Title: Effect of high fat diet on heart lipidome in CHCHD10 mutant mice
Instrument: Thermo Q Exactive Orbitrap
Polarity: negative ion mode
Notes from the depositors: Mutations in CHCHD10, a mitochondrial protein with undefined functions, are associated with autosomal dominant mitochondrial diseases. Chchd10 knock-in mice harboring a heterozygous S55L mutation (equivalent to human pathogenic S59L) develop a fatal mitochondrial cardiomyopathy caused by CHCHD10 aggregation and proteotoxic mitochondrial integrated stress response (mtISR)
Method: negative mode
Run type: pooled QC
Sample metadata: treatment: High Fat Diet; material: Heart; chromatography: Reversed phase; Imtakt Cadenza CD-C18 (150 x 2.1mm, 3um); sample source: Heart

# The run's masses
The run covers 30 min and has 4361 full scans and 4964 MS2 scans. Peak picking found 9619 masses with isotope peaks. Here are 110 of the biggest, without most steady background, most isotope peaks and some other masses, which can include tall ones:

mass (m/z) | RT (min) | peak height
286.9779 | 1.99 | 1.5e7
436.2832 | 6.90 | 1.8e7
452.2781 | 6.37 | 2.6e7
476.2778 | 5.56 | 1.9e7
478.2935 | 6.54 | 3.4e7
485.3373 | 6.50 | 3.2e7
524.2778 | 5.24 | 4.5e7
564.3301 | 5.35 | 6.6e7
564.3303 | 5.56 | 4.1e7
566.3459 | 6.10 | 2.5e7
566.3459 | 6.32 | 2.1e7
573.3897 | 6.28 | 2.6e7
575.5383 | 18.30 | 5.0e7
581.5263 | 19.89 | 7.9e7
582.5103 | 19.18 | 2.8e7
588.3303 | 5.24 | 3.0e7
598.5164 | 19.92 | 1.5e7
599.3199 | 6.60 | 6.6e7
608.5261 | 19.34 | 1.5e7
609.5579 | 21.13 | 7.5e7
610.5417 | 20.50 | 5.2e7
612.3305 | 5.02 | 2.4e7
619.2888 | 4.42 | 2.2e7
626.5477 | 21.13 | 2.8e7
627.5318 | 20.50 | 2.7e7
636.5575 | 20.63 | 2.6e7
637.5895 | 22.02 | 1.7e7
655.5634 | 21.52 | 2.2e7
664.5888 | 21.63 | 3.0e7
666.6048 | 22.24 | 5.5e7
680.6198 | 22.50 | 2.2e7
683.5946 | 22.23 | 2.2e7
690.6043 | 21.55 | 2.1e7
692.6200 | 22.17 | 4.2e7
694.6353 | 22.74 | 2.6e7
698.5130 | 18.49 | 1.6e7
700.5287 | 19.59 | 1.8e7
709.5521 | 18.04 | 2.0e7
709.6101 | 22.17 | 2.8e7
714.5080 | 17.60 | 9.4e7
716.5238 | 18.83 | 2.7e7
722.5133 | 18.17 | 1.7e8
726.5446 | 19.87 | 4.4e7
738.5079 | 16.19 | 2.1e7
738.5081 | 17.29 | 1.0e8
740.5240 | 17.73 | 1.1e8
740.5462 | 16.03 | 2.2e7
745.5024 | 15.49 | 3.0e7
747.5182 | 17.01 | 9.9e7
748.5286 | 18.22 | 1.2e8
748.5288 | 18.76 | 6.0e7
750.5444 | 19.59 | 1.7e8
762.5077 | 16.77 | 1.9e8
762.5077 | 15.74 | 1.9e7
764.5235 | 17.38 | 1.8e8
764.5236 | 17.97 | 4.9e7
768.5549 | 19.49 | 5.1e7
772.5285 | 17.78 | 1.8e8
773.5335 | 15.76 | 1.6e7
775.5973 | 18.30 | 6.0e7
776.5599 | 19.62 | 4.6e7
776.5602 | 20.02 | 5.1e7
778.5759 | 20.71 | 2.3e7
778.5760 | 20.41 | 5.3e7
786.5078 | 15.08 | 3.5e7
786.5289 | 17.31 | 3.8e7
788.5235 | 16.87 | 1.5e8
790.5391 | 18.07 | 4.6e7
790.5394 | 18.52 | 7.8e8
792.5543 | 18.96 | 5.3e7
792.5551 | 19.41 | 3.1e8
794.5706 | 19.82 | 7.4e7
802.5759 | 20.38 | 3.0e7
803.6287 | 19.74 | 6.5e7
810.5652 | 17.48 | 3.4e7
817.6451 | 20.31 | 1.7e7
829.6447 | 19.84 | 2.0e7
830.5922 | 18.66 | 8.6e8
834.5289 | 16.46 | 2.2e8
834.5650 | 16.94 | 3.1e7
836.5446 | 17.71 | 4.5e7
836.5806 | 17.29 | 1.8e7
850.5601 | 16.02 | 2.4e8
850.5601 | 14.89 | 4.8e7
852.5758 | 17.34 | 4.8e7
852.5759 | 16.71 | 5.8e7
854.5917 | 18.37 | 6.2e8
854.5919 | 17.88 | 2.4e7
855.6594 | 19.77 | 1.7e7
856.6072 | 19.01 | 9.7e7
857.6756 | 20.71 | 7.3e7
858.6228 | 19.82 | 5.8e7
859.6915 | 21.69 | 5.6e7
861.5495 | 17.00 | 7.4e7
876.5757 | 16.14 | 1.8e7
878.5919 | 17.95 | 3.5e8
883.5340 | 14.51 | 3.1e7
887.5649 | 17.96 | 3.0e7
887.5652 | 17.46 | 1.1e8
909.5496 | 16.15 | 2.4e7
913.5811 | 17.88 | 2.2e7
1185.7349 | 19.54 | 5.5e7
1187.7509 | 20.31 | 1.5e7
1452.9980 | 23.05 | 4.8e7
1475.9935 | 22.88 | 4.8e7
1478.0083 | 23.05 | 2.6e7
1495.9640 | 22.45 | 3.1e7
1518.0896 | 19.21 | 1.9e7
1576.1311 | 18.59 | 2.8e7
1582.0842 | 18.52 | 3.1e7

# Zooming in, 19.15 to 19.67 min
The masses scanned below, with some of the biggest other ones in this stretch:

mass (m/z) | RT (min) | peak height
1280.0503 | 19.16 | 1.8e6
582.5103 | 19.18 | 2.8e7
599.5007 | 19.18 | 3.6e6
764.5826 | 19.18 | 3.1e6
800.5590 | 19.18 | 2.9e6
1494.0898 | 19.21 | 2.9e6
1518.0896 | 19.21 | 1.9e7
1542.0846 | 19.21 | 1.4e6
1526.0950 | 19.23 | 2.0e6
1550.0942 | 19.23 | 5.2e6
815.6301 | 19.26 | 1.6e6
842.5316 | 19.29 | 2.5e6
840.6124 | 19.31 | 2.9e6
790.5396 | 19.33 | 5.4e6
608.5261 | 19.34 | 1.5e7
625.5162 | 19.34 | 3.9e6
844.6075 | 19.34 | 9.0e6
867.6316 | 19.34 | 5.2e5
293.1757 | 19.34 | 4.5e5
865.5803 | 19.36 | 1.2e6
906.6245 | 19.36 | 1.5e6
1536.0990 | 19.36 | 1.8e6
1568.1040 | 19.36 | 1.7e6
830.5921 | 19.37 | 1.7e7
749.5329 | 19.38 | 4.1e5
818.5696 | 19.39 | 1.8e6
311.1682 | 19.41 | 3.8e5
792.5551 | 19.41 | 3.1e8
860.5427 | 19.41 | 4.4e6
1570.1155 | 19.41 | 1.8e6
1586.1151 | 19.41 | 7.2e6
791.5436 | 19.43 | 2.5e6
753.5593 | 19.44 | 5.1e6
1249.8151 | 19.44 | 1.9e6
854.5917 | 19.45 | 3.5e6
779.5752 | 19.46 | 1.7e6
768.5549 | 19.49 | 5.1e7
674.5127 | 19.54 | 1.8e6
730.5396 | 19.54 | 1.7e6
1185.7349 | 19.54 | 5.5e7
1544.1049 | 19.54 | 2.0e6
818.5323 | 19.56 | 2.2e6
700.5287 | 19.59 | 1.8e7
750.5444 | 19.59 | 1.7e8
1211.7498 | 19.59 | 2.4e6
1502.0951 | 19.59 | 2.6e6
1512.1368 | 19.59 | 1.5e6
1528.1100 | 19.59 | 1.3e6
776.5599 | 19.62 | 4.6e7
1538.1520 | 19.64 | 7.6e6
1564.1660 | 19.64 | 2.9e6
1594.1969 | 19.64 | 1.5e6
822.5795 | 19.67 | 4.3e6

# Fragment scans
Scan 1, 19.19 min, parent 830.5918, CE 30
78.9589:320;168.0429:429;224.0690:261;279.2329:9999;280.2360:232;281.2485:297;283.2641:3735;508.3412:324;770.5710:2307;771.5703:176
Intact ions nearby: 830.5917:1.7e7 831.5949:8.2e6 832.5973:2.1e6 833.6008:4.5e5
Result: phosphatidylcholine; PC 18:0_18:2; C44H84NO8P; [M+HCOO]-. Double-bond positions are not determined.
Assigned peaks:
  m/z 168.0429 C4H11NO4P-
  m/z 279.2329 C18H31O2-
  m/z 283.2641 C18H35O2-
  m/z 770.5710 C43H81NO8P-

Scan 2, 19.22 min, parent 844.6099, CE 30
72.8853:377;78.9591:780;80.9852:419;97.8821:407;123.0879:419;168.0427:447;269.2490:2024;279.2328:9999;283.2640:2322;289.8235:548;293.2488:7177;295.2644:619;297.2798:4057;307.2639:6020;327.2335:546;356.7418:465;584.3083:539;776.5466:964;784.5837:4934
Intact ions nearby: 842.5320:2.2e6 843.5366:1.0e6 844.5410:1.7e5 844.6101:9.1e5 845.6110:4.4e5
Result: PC 37:2, C45H86NO8P, [M+HCOO]-; phosphatidylcholine by its class-specific fragments.
Assigned peaks:
  m/z 78.9591 O3P-
  m/z 168.0427 C4H11NO4P-
  m/z 269.2490 C17H33O2-
  m/z 279.2328 C18H31O2-
  m/z 283.2640 C18H35O2-
  m/z 293.2488 C19H33O2-
  m/z 295.2644 C19H35O2-
  m/z 297.2798 C19H37O2-
  m/z 307.2639 C20H35O2-
  m/z 327.2335 C22H31O2-
  m/z 776.5466 C41H79NO10P-
  m/z 784.5837 C44H83NO8P-

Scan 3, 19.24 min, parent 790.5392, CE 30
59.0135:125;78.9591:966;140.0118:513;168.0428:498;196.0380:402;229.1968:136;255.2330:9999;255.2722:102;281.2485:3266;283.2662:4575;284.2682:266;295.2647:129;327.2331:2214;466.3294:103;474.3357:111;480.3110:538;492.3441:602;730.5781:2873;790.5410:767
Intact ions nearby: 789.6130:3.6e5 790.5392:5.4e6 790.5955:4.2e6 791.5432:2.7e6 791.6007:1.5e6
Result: C45H77NO8P-; most likely C45H78NO8P as [M-H]-. No structure assigned. (p = 0.96). Likely class: Glycerophospholipids.
Assigned peaks:
  m/z 78.9591 O3P-
  m/z 140.0118 C2H7NO4P-
  m/z 168.0428 C4H11NO4P-
  m/z 196.0380 C5H11NO5P-
  m/z 255.2330 C16H31O2-
  m/z 281.2485 C18H33O2-
  m/z 327.2331 C22H31O2-
  m/z 790.5410 C45H77NO8P- precursor

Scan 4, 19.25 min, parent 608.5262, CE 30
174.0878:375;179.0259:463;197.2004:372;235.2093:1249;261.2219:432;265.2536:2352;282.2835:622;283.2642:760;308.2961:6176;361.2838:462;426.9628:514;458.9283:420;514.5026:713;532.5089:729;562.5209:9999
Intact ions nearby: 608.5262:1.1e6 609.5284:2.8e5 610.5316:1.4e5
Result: The ion is C37H70NO5-. (p = 1.00). Likely class: Fatty Acyls.
Assigned peaks:
  m/z 261.2219 C18H29O-
  m/z 265.2536 C18H33O-
  m/z 283.2642 C18H35O2-
  m/z 308.2961 C20H38NO-
  m/z 532.5089 C35H66NO2-
  m/z 562.5209 C36H68NO3-

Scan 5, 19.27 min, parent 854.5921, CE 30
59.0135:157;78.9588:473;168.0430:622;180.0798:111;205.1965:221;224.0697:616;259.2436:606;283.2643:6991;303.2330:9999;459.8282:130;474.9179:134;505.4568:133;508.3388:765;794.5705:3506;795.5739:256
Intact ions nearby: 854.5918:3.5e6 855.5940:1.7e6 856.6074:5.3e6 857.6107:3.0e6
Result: Lipid: PC 18:0_20:4 (C46H84NO8P, [M+HCOO]-). Double-bond positions are not determined.
Assigned peaks:
  m/z 78.9588 O3P-
  m/z 168.0430 C4H11NO4P-
  m/z 224.0697 C7H15NO5P-
  m/z 259.2436 C19H31-
  m/z 283.2643 C18H35O2-
  m/z 303.2330 C20H31O2-
  m/z 794.5705 C45H81NO8P-

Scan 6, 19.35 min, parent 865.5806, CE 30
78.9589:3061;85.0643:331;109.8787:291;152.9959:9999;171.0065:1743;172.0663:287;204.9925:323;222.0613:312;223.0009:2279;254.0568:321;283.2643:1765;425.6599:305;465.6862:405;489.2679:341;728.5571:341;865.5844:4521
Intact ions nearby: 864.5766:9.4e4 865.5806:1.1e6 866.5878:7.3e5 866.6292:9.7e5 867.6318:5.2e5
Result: Ion formula probably C45H86O13P-. (p = 0.87). Likely class: Glycerophospholipids.
Assigned peaks:
  m/z 78.9589 O3P-
  m/z 152.9959 C3H6O5P-
  m/z 171.0065 C3H8O6P-
  m/z 223.0009 C6H8O7P-
  m/z 283.2643 C18H35O2-
  m/z 865.5844 C45H86O13P- precursor

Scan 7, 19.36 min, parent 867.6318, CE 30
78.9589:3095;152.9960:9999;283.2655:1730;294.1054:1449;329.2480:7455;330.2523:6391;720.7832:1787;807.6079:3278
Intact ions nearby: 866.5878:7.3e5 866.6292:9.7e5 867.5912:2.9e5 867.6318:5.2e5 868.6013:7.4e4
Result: Tentatively the lipid PC O-40:5 (C48H88NO7P, [M+HCOO]-). The selected precursor is its M+1 isotope peak. (p = 0.52)

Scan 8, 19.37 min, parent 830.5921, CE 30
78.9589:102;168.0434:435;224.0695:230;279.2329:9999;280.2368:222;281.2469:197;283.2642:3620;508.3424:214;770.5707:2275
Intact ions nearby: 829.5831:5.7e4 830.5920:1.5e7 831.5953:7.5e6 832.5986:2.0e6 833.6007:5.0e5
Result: phosphatidylcholine; PC 18:0_18:2; C44H84NO8P; [M+HCOO]-. Double-bond positions are not determined.
Assigned peaks:
  m/z 168.0434 C4H11NO4P-
  m/z 279.2329 C18H31O2-
  m/z 283.2642 C18H35O2-
  m/z 770.5707 C43H81NO8P-

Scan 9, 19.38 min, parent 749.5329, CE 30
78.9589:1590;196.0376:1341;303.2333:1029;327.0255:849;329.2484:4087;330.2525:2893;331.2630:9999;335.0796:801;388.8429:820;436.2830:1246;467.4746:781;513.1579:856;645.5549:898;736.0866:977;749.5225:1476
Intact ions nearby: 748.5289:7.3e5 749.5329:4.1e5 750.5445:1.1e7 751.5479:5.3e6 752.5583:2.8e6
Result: Ion formula probably C43H75NO7P-. The selected precursor is its M+1 isotope peak.

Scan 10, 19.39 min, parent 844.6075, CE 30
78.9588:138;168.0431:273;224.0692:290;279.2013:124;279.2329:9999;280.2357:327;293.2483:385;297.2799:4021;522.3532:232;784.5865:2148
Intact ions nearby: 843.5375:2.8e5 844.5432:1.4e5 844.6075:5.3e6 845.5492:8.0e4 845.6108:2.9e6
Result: PC 18:2_19:0, C45H86NO8P, [M+HCOO]-; phosphatidylcholine by its class-specific fragments.
Assigned peaks:
  m/z 279.2329 C18H31O2-
  m/z 297.2799 C19H37O2-
  m/z 784.5865 C44H83NO8P-

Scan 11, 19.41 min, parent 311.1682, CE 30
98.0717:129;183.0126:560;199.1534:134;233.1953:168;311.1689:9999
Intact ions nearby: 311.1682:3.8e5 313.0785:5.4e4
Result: C17H27O3S-; most likely C17H28O3S as [M-H]-. No structure assigned. A better scan would help confirm this. (p = 0.78).
Assigned peaks:
  m/z 183.0126 C8H7O3S-
  m/z 199.1534 C12H23S-
  m/z 311.1689 C17H27O3S- precursor
Possible structures for C17H28O3S [M-H]- (probability):
  0.17 C11-LAS, CCCCCCC(CCCC)c1ccc(S(=O)(=O)O)cc1
  0.05 4-undecan-3-ylbenzenesulfonic acid, CCCCCCCCC(CC)c1ccc(S(=O)(=O)O)cc1
  0.03 4-undecylbenzenesulfonic acid, CCCCCCCCCCCc1ccc(S(=O)(=O)O)cc1
  0.75 not listed

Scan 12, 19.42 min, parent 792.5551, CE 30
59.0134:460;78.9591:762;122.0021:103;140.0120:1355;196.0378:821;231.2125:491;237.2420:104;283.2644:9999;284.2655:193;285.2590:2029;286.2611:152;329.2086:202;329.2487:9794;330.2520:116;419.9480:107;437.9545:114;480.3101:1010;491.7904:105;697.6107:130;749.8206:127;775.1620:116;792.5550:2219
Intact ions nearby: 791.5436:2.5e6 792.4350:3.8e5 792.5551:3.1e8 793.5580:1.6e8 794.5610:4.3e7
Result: phosphatidylethanolamine; PE 18:0_22:5; C45H80NO8P; [M-H]-. Double-bond positions are not determined.
Assigned peaks:
  m/z 59.0134 C2H3O2-
  m/z 78.9591 O3P-
  m/z 140.0120 C2H7NO4P-
  m/z 196.0378 C5H11NO5P-
  m/z 231.2125 C17H27-
  m/z 283.2644 C18H35O2-
  m/z 285.2590 C21H33-
  m/z 329.2487 C22H33O2-
  m/z 480.3101 C23H47NO7P-
  m/z 792.5550 C45H79NO8P- precursor

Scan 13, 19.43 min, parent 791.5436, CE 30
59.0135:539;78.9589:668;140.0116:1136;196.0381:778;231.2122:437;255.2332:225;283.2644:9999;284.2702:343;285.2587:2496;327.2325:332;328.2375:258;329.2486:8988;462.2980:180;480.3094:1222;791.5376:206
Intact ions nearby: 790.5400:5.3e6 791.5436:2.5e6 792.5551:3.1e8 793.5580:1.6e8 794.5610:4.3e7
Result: Lipid PE 40:6 (C45H78NO8P, [M-H]-); chains and positions are not fixed. The selected precursor is its M+1 isotope peak. (p = 0.91)

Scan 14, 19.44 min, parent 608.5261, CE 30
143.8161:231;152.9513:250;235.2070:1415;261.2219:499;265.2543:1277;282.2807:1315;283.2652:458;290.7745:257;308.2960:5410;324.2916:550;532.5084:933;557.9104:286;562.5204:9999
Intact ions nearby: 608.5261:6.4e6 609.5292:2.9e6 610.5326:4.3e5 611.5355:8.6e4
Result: The ion is C37H70NO5-. (p = 1.00). Likely class: Fatty Acyls.
Assigned peaks:
  m/z 235.2070 C16H27O-
  m/z 261.2219 C18H29O-
  m/z 265.2543 C18H33O-
  m/z 282.2807 C18H36NO-
  m/z 283.2652 C18H35O2-
  m/z 308.2960 C20H38NO-
  m/z 324.2916 C20H38NO2-
  m/z 532.5084 C35H66NO2-
  m/z 562.5204 C36H68NO3-

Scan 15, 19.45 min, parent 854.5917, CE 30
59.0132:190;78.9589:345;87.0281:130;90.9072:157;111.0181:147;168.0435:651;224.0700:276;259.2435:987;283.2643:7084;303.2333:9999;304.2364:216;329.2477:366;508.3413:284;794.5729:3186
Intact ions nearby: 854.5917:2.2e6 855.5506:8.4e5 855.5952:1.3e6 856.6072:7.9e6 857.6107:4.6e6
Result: Fragments are those of a phosphatidylcholine. Mass fits PC 18:0_20:4, C46H84NO8P, as [M+HCOO]-. Double-bond positions are not determined.
Assigned peaks:
  m/z 168.0435 C4H11NO4P-
  m/z 259.2435 C19H31-
  m/z 283.2643 C18H35O2-
  m/z 303.2333 C20H31O2-
  m/z 794.5729 C45H81NO8P-

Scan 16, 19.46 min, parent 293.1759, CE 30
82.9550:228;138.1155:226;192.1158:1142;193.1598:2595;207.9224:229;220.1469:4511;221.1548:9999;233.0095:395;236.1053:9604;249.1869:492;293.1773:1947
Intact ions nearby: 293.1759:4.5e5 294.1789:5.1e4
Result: The ion is C17H25O4-. (p = 1.00). Likely class: Prenol lipids.
Assigned peaks:
  m/z 192.1158 C12H16O2-•
  m/z 193.1598 C13H21O-
  m/z 220.1469 C14H20O2-•
  m/z 221.1548 C14H21O2-
  m/z 236.1053 C13H16O4-•
  m/z 249.1869 C16H25O2-
  m/z 293.1773 C17H25O4- precursor

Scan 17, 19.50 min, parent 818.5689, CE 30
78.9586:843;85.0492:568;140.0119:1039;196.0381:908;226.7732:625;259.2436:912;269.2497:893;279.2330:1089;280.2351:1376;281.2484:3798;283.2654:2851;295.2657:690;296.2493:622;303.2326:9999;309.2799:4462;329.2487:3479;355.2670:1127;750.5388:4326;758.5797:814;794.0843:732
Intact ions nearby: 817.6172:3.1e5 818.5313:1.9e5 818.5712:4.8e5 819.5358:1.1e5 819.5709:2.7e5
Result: phosphatidylethanolamine; PE 20:1_22:5; C47H82NO8P; [M-H]-.
Assigned peaks:
  m/z 78.9586 O3P-
  m/z 140.0119 C2H7NO4P-
  m/z 196.0381 C5H11NO5P-
  m/z 259.2436 C19H31-
  m/z 279.2330 C18H31O2-
  m/z 281.2484 C18H33O2-
  m/z 303.2326 C20H31O2-
  m/z 309.2799 C20H37O2-
  m/z 329.2487 C22H33O2-

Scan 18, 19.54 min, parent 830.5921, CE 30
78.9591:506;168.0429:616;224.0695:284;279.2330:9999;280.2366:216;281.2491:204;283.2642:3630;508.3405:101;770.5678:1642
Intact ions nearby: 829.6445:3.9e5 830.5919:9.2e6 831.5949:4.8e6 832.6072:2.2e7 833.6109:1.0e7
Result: Fragments are those of a phosphatidylcholine. Mass fits PC 18:0_18:2, C44H84NO8P, as [M+HCOO]-. Chain lengths come from the fragments; sn-positions and double-bond positions are open.
Assigned peaks:
  m/z 78.9591 O3P-
  m/z 168.0429 C4H11NO4P-
  m/z 279.2330 C18H31O2-
  m/z 283.2642 C18H35O2-

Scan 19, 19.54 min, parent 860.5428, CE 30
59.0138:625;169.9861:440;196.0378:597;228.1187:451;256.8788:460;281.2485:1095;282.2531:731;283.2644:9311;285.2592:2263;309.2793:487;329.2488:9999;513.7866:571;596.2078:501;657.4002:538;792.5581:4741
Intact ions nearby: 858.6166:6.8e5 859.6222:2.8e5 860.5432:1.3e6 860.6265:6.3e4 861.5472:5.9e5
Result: Elutes with scan 12, and together they fit one molecule, C45H80NO8P, as [M-H]- there and [M-H+HCOONa]- here. That would make the ion C46H80NNaO10P-.
Assigned peaks:
  m/z 59.0138 C2H3O2-
  m/z 169.9861 C2H5NO6P-
  m/z 281.2485 C18H33O2-
  m/z 283.2644 C18H35O2-
  m/z 285.2592 C21H33-
  m/z 309.2793 C20H37O2-
  m/z 329.2488 C22H33O2-

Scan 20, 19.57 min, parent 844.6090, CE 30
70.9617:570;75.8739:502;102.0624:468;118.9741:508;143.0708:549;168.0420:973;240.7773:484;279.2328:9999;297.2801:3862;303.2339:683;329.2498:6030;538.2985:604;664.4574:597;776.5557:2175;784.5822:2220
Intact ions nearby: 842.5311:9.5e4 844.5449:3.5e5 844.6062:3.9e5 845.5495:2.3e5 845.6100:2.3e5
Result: phosphatidylcholine; PC 18:2_19:0; C45H86NO8P; [M+HCOO]-. Chain lengths come from the fragments; sn-positions and double-bond positions are open.
Assigned peaks:
  m/z 143.0708 C7H11O3-
  m/z 279.2328 C18H31O2-
  m/z 297.2801 C19H37O2-
  m/z 303.2339 C20H31O2-
  m/z 664.4574 C34H67NO9P-

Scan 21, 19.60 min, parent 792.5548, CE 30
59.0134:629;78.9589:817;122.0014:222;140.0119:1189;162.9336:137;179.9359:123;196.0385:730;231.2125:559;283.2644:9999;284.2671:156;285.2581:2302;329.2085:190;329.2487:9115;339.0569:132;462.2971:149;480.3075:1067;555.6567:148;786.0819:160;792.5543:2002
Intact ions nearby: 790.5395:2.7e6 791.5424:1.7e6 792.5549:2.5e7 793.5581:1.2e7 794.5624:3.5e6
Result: Lipid: PE 18:0_22:5 (C45H80NO8P, [M-H]-). Double-bond positions are not determined.
Assigned peaks:
  m/z 59.0134 C2H3O2-
  m/z 78.9589 O3P-
  m/z 140.0119 C2H7NO4P-
  m/z 196.0385 C5H11NO5P-
  m/z 231.2125 C17H27-
  m/z 283.2644 C18H35O2-
  m/z 285.2581 C21H33-
  m/z 329.2487 C22H33O2-
  m/z 792.5543 C45H79NO8P- precursor

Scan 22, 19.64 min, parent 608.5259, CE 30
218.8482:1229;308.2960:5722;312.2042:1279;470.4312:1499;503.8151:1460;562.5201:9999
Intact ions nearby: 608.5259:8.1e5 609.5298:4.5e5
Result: The ion is C37H70NO5-. (p = 0.90).
Assigned peaks:
  m/z 308.2960 C20H38NO-
  m/z 562.5201 C36H68NO3-

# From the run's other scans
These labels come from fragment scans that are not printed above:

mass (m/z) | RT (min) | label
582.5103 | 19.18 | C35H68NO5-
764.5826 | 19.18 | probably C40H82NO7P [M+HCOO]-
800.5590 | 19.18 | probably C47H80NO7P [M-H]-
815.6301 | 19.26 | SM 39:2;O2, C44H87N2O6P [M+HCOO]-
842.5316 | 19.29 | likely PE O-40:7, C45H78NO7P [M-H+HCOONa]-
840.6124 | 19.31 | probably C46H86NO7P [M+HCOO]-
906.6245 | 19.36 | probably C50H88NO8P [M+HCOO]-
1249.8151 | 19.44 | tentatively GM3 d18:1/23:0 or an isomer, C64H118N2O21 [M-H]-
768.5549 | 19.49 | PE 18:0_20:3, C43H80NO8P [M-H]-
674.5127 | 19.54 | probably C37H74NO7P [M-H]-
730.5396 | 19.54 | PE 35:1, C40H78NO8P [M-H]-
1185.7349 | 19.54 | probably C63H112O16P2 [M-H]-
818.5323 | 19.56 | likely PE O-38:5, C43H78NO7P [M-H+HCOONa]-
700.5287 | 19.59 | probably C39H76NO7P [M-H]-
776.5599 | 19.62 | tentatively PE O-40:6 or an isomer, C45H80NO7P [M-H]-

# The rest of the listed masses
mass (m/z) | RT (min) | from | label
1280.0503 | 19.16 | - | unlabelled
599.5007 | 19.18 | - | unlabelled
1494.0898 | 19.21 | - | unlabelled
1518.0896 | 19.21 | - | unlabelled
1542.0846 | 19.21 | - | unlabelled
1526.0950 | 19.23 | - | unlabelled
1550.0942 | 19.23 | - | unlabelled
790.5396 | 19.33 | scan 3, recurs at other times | probably C45H78NO8P [M-H]- (perhaps background, or a peak's tail)
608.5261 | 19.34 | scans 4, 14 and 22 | C37H70NO5-
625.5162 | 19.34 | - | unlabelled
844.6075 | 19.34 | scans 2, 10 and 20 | PC 37:2, C45H86NO8P [M+HCOO]-
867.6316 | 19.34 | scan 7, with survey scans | probably an isotope peak of 866.6276
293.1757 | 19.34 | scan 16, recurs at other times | C17H25O4- (perhaps background, or a peak's tail)
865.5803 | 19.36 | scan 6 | tentatively C45H86O13P-
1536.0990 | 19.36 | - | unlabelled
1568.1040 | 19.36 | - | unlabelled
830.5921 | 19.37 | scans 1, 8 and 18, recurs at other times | PC 18:0_18:2, C44H84NO8P [M+HCOO]- (perhaps background, or a peak's tail)
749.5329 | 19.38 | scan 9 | perhaps an isotope peak of C43H75NO7P-
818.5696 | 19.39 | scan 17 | PE 20:1_22:5, C47H82NO8P [M-H]-
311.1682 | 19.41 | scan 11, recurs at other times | probably C17H28O3S [M-H]- (perhaps background, or a peak's tail)
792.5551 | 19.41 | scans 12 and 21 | PE 18:0_22:5, C45H80NO8P [M-H]-
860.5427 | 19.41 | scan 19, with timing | probably [M-H+HCOONa]- of the molecule that gives 792.5551 (PE 18:0_22:5)
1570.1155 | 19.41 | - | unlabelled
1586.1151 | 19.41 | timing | probably [2M-H]- of the molecule that gives 792.5551 (PE 18:0_22:5)
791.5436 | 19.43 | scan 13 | perhaps an isotope peak of C45H77NO8P-
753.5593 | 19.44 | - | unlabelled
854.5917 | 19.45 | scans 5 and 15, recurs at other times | PC 18:0_20:4, C46H84NO8P [M+HCOO]- (perhaps background, or a peak's tail)
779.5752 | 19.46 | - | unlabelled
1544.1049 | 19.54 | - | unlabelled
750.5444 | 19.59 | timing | probably [M-H]- of the molecule that gives 818.5323 (likely PE O-38:5)
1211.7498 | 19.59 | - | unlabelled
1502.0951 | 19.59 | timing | probably [2M-H]- of the molecule that gives 818.5323 (likely PE O-38:5)
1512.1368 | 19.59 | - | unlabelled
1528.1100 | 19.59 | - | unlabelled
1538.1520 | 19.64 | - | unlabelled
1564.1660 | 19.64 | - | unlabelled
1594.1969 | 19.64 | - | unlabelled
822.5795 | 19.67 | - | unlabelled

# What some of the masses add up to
- At 19.41 min, 3 masses probably come from one molecule, PE 18:0_22:5 (C45H80NO8P): 792.5551 [M-H]-, 860.5427 [M-H+HCOONa]- and 1586.1151 [2M-H]-.
- At 19.56 min, 3 masses probably come from one molecule, likely PE O-38:5 (C43H78NO7P): 818.5323 [M-H+HCOONa]-, 750.5444 [M-H]- and 1502.0951 [2M-H]-.